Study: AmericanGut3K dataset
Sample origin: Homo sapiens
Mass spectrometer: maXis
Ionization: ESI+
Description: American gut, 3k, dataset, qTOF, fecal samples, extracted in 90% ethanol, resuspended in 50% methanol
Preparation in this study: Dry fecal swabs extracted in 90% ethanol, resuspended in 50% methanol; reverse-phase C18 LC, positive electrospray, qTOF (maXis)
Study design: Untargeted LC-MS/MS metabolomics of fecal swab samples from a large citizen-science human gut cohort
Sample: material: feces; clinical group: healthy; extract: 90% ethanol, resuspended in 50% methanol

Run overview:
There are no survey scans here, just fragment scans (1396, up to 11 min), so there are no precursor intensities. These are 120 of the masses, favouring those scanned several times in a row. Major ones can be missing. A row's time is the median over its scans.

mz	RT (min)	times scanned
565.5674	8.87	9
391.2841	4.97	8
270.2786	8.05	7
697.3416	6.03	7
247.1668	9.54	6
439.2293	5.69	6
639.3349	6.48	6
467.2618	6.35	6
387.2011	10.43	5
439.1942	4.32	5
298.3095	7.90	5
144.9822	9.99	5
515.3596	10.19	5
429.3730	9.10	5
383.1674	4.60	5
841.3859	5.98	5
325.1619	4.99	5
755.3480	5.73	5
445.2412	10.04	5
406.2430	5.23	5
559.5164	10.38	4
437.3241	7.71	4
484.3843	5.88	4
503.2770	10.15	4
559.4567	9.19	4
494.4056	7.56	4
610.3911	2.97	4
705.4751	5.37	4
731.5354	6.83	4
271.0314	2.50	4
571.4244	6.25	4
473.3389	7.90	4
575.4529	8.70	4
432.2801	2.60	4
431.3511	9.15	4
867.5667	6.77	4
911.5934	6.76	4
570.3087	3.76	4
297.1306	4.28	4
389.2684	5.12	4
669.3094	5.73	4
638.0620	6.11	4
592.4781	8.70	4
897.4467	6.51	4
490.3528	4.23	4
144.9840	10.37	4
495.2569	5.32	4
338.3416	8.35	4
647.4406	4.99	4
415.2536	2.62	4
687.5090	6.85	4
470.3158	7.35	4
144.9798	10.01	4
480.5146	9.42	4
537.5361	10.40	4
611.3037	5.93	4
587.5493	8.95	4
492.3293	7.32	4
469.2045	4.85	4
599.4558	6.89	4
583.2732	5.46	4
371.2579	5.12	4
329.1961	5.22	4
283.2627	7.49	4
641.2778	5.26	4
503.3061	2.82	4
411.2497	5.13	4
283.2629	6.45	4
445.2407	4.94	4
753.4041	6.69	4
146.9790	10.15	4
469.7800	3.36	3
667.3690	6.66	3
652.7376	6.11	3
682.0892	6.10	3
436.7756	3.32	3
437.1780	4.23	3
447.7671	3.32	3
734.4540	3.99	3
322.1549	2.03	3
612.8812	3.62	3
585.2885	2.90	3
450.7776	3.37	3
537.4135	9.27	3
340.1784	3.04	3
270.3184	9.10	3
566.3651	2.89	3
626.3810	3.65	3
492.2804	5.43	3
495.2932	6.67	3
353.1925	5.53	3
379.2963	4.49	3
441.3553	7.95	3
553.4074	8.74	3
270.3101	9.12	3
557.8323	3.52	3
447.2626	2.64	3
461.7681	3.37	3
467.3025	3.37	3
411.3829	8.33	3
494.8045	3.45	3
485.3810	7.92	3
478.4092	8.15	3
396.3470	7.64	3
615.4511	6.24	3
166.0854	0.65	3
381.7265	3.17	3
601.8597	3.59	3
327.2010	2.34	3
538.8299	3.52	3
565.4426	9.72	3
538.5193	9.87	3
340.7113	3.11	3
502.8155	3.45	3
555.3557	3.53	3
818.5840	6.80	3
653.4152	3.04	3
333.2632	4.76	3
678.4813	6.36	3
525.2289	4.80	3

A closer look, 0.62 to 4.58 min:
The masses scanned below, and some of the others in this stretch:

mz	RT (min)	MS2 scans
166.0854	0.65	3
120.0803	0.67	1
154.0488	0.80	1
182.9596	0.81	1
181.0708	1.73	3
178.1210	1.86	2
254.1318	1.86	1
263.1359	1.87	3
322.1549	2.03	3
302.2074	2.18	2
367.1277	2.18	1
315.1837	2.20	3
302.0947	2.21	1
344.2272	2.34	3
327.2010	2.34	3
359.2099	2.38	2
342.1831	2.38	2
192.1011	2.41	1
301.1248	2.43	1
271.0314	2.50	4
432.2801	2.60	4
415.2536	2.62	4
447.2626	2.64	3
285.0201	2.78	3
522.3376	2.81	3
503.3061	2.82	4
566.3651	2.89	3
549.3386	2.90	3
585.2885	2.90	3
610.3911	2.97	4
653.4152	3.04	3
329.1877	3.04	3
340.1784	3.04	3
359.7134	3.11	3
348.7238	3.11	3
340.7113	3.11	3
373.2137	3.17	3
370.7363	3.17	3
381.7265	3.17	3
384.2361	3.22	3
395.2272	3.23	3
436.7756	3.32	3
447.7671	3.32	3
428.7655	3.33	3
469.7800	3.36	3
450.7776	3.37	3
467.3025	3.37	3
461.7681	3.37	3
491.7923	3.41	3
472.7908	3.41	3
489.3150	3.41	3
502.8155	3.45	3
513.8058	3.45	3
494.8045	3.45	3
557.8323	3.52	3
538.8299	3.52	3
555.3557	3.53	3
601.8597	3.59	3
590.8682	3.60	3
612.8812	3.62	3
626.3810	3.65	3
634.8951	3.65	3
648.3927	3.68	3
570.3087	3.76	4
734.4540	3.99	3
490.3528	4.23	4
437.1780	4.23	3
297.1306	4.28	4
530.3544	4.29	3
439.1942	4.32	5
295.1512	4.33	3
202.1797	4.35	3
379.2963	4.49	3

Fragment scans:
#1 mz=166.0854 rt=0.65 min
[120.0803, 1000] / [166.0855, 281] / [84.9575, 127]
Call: C9H12NO2+; most likely C9H11NO2 as [M+H]+. No structure assigned. A better scan would help confirm this.
Chance of each structure for C9H11NO2 [M+H]+:
- 0.25 Phenylalanine, NC(Cc1ccccc1)C(=O)O
- 0.75 not listed
Peak assignments:
- 166.0855: C9H12NO2+ (precursor)
- 120.0803: C8H10N+ loss of CH2O2

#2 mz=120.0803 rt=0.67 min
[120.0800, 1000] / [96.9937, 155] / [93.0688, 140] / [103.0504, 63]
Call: Ion formula C8H10N+; adduct and structure open.

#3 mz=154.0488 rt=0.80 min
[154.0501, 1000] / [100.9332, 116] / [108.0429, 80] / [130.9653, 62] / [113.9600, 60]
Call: Ion formula C7H8NO3+; adduct and structure open. A better scan would help confirm this.

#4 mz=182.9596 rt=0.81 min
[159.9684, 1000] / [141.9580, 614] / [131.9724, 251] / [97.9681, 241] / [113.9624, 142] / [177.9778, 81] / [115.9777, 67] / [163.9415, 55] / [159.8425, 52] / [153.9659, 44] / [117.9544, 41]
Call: Reads as inorganic or metal-containing ion.

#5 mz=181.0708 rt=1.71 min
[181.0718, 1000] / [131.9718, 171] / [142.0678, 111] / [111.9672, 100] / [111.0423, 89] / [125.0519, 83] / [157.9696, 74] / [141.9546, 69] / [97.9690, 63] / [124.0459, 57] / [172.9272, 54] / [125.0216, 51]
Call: Best ion formula, uncertain: C7H9N4O2+. A better scan would help confirm this.

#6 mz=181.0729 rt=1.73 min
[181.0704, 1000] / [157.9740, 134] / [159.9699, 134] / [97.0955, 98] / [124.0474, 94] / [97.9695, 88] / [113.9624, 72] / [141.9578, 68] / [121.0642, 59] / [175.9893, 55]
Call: Best ion formula, uncertain: C7H9N4O2+. A better scan would help confirm this.

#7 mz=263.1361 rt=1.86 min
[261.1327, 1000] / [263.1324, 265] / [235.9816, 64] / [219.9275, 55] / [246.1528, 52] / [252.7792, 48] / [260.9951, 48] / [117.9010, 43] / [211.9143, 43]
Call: Best ion formula, uncertain: C12H20N2NaO3+. Another ion of the same compound would help confirm this.

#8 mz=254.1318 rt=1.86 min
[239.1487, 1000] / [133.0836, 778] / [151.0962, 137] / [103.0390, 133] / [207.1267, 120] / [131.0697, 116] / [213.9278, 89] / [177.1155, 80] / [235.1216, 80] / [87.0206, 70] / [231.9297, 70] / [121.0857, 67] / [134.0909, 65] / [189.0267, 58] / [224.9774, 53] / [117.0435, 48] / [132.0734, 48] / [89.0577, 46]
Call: Unknown.

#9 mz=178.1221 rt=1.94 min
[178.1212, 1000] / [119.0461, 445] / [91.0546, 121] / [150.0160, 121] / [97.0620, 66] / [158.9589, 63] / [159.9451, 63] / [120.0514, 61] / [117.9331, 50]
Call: Ion formula C11H16NO+; adduct and structure open.

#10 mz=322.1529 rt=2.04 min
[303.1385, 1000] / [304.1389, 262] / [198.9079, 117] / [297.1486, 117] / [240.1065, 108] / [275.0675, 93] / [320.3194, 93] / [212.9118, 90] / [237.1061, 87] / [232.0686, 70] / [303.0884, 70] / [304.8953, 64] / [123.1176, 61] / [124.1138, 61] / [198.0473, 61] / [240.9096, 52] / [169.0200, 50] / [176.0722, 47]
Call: Best ion formula, uncertain: C19H20N3O2+. A better scan would help confirm this.

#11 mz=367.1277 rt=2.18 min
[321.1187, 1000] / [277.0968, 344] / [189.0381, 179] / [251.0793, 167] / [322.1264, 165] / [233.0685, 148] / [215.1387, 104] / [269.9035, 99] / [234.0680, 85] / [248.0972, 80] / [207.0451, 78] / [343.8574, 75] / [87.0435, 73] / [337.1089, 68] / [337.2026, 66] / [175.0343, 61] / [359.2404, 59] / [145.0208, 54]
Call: Best ion formula, uncertain: C20H19N2O5+. A better scan would help confirm this.

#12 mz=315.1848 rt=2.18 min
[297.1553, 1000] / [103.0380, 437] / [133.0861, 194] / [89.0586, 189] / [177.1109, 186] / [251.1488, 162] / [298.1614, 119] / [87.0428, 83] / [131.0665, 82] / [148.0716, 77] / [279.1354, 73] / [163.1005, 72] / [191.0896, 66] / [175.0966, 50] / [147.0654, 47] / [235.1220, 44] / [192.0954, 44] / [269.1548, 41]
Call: Probably not a sample metabolite as such: magnesium adduct ion, MgC15H31O3S+.

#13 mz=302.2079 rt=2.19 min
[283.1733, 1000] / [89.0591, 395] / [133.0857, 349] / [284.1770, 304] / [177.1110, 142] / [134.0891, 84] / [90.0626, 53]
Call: Probably not a sample metabolite as such: magnesium adduct ion, MgC16H31O2Na+.

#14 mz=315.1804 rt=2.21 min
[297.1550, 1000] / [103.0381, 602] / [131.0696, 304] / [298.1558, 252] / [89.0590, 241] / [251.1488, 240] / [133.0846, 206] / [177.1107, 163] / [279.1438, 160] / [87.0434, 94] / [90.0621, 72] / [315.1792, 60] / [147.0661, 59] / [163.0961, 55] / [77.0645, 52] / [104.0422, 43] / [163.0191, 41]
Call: Probably not a sample metabolite as such: magnesium adduct ion, MgC15H31O3S+.

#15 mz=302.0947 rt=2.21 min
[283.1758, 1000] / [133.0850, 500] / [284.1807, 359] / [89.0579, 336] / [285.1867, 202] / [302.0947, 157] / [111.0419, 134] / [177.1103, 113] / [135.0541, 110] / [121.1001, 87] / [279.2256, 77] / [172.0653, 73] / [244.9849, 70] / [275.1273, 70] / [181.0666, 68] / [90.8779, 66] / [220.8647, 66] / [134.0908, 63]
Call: Best ion formula, uncertain: C15H16N3O2S+. A better scan would help confirm this. Much of the strong signal is not assigned to this ion.

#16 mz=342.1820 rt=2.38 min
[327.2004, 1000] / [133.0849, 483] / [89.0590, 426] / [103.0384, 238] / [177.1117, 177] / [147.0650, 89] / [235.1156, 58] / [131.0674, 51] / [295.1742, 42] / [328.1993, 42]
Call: Probably not a sample metabolite as such: magnesium adduct ion, MgC18H28N3S+.

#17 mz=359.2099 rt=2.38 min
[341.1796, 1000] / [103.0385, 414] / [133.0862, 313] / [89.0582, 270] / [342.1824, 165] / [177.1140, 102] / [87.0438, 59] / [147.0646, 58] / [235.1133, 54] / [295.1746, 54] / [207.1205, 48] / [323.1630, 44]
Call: Probably not a sample metabolite as such: magnesium adduct ion, MgC17H35O4S+.

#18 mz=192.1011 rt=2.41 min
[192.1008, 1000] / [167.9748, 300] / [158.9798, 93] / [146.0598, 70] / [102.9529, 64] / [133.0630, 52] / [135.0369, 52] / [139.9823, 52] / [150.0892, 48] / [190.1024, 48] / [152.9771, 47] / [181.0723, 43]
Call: Best ion formula, uncertain: C11H14NO2+. A better scan would help confirm this.

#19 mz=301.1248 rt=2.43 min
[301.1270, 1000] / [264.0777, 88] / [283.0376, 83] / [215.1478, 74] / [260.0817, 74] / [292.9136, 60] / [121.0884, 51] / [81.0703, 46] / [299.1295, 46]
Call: Ion formula C12H22NaO7+; adduct and structure open. Another ion of the same compound would help confirm this.

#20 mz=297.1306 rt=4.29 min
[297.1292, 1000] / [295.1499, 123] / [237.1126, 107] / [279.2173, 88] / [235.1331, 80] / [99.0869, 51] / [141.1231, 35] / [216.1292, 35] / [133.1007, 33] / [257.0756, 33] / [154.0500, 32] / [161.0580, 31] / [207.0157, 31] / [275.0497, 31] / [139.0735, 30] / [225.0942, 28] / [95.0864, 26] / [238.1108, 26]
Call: Best ion formula, uncertain: C13H22NaO6+. A better scan would help confirm this.

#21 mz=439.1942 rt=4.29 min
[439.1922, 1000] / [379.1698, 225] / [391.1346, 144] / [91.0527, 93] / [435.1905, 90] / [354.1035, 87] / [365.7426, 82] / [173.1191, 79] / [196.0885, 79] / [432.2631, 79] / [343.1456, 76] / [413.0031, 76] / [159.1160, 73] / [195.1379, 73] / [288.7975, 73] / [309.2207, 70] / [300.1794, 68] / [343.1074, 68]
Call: Best ion formula, uncertain: C20H32NaO9+. A better scan would help confirm this.

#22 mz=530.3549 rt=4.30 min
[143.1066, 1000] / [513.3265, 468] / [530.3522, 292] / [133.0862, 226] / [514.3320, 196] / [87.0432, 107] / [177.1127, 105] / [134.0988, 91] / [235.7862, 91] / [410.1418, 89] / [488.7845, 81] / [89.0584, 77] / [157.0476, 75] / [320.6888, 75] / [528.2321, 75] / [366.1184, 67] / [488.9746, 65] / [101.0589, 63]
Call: Tentatively CCCCCC(=O)OCCOCCOCCOCCOCCOCCOCCOCCOCCO (C24H48O11, [M+NH4]+). A better scan would help confirm this.
Chance of each structure for C24H48O11 [M+NH4]+:
- 0.65 CCCCCC(=O)OCCOCCOCCOCCOCCOCCOCCOCCOCCO
- 0.35 not listed
Peak assignments:
- 530.3522: C24H52NO11+ (precursor)
- 513.3265: C24H49O11+ loss of NH3
- 177.1127: C8H17O4+
- 143.1066: C8H15O2+
- 133.0862: C6H13O3+
- 101.0589: C5H9O2+
- 87.0432: C4H7O2+

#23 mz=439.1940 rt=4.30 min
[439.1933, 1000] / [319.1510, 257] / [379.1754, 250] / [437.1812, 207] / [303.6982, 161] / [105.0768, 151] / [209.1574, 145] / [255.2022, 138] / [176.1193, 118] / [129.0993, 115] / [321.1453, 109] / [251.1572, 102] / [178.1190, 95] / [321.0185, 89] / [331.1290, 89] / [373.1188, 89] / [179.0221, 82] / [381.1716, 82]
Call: Best ion formula, uncertain: C20H32NaO9+. A better scan would help confirm this.

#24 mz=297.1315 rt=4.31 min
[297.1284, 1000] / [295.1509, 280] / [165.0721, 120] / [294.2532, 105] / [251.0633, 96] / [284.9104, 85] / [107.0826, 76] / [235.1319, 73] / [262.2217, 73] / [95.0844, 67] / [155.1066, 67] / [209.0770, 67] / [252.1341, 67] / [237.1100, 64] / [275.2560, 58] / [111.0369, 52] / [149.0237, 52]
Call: Ion formula C13H22NaO6+; adduct and structure open. A better scan would help confirm this.

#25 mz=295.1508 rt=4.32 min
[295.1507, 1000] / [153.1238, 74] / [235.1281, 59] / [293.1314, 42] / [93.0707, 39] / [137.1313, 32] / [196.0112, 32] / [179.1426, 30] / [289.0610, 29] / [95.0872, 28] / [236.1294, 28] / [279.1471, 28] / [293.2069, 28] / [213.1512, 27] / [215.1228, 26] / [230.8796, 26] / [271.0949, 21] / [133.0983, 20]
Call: Best ion formula, uncertain: C14H24NaO5+. A better scan would help confirm this.

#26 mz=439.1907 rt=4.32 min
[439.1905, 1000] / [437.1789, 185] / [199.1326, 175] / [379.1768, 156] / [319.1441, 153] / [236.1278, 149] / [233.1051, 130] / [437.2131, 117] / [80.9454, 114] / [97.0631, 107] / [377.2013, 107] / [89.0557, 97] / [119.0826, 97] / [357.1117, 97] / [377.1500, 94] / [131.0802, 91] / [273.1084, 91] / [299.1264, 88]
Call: Best ion formula, uncertain: C20H32NaO9+. A better scan would help confirm this.

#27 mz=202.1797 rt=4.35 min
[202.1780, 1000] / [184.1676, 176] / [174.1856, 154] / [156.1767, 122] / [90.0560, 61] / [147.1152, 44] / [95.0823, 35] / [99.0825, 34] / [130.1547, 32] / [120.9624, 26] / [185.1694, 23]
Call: Precursor loses CO to 174.1856. Small ions: 174.1856 C10H24NO+.

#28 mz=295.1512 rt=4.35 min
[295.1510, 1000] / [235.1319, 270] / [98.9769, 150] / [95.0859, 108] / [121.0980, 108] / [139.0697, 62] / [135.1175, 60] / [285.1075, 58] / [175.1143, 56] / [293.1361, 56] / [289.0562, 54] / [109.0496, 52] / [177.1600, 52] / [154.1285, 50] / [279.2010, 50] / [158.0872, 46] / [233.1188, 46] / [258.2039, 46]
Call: Best ion formula, uncertain: C14H24NaO5+.

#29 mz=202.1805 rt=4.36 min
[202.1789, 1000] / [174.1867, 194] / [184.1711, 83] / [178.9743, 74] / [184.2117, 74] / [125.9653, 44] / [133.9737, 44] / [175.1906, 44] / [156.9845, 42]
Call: Best ion formula, uncertain: C11H24NO2+.

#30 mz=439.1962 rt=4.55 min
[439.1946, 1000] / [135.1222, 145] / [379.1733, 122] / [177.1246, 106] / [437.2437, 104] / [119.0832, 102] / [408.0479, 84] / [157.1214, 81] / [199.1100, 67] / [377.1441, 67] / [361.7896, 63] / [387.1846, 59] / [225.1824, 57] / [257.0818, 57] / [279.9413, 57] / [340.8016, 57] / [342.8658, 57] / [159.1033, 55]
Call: Best ion formula, uncertain: C20H32NaO9+. A better scan would help confirm this.

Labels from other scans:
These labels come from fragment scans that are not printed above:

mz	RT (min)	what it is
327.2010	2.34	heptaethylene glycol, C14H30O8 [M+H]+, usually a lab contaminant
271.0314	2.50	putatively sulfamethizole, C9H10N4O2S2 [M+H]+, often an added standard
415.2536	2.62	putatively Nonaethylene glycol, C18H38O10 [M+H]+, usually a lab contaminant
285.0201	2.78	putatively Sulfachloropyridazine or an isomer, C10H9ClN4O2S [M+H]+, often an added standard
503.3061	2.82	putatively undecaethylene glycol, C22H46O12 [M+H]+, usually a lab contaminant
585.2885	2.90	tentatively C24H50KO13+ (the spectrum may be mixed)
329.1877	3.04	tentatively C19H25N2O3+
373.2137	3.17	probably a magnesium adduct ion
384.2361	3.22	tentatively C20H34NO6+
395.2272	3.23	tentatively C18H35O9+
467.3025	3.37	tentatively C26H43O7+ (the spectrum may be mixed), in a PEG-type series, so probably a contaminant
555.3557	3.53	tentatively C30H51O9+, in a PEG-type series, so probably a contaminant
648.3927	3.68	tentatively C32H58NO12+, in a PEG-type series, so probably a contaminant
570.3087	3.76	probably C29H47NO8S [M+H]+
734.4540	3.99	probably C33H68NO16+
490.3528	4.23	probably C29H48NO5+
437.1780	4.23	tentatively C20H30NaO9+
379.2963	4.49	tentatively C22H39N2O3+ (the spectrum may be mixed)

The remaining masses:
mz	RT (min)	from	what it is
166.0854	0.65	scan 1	probably C9H11NO2 [M+H]+
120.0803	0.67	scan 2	probably C8H10N+
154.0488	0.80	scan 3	probably C7H8NO3+
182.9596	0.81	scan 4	probably an inorganic or metal-containing ion
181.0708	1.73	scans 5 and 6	tentatively C7H9N4O2+
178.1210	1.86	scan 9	probably C11H16NO+
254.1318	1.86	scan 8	unknown
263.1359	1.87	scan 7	tentatively C12H20N2NaO3+
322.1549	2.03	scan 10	tentatively C19H20N3O2+
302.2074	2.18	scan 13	probably a magnesium adduct ion
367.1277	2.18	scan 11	tentatively C20H19N2O5+
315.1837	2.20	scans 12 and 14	probably a magnesium adduct ion, in a PEG-type series, so probably a contaminant
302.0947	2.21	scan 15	tentatively C15H16N3O2S+ (the spectrum may be mixed)
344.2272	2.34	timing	probably [M+NH4]+ of the molecule that gives 327.2010 (heptaethylene glycol), usually a lab contaminant
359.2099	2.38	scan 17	probably a magnesium adduct ion, in a PEG-type series, so probably a contaminant
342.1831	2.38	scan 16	probably a magnesium adduct ion
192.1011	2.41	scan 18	tentatively C11H14NO2+
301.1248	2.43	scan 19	probably C12H22NaO7+
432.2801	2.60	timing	probably [M+NH4]+ of the molecule that gives 415.2536 (putatively Nonaethylene glycol), usually a lab contaminant
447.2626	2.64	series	likely an ethoxylated polymer, in a series with steps of C2H4O
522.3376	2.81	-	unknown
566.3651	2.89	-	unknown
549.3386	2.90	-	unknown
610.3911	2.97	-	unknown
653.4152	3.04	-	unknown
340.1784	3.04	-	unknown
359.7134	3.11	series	likely an ethoxylated polymer, in a series with steps of C2H4O
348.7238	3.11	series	likely an ethoxylated polymer, in a series with steps of C2H4O
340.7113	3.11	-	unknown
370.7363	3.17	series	likely an ethoxylated polymer, in a series with steps of C2H4O
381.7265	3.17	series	likely an ethoxylated polymer, in a series with steps of C2H4O
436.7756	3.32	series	likely an ethoxylated polymer, in a series with steps of C2H4O
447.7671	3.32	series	likely an ethoxylated polymer, in a series with steps of C2H4O
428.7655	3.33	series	likely an ethoxylated polymer, in a series with steps of C2H4O
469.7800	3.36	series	likely an ethoxylated polymer, in a series with steps of C2H4O
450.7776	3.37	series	likely an ethoxylated polymer, in a series with steps of C2H4O
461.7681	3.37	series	likely an ethoxylated polymer, in a series with steps of C2H4O
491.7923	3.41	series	likely an ethoxylated polymer, in a series with steps of C2H4O
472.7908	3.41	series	likely an ethoxylated polymer, in a series with steps of C2H4O
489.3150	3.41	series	likely an ethoxylated polymer, in a series with steps of C2H4O
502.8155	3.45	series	likely an ethoxylated polymer, in a series with steps of C2H4O
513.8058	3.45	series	likely an ethoxylated polymer, in a series with steps of C2H4O
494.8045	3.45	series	likely an ethoxylated polymer, in a series with steps of C2H4O
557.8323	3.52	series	likely an ethoxylated polymer, in a series with steps of C2H4O
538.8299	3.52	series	likely an ethoxylated polymer, in a series with steps of C2H4O
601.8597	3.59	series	likely an ethoxylated polymer, in a series with steps of C2H4O
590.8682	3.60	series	likely an ethoxylated polymer, in a series with steps of C2H4O
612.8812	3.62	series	likely an ethoxylated polymer, in a series with steps of C2H4O
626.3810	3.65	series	likely an ethoxylated polymer, in a series with steps of C2H4O
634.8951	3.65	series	likely an ethoxylated polymer, in a series with steps of C2H4O
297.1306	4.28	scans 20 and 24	tentatively C13H22NaO6+
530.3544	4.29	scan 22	tentatively CCCCCC(=O)OCCOCCOCCOCCOCCOCCOCCOCCOCCO, C24H48O11 [M+NH4]+, usually a lab contaminant
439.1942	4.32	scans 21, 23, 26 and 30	tentatively C20H32NaO9+
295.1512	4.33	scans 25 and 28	tentatively C14H24NaO5+
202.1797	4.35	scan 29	tentatively C11H24NO2+

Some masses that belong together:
- At 2.34 min, 2 masses probably come from one molecule, heptaethylene glycol (C14H30O8), usually a lab contaminant: 327.2010 [M+H]+ and 344.2272 [M+NH4]+.
- At 2.62 min, 2 masses probably come from one molecule, putatively Nonaethylene glycol (C18H38O10), usually a lab contaminant: 415.2536 [M+H]+ and 432.2801 [M+NH4]+.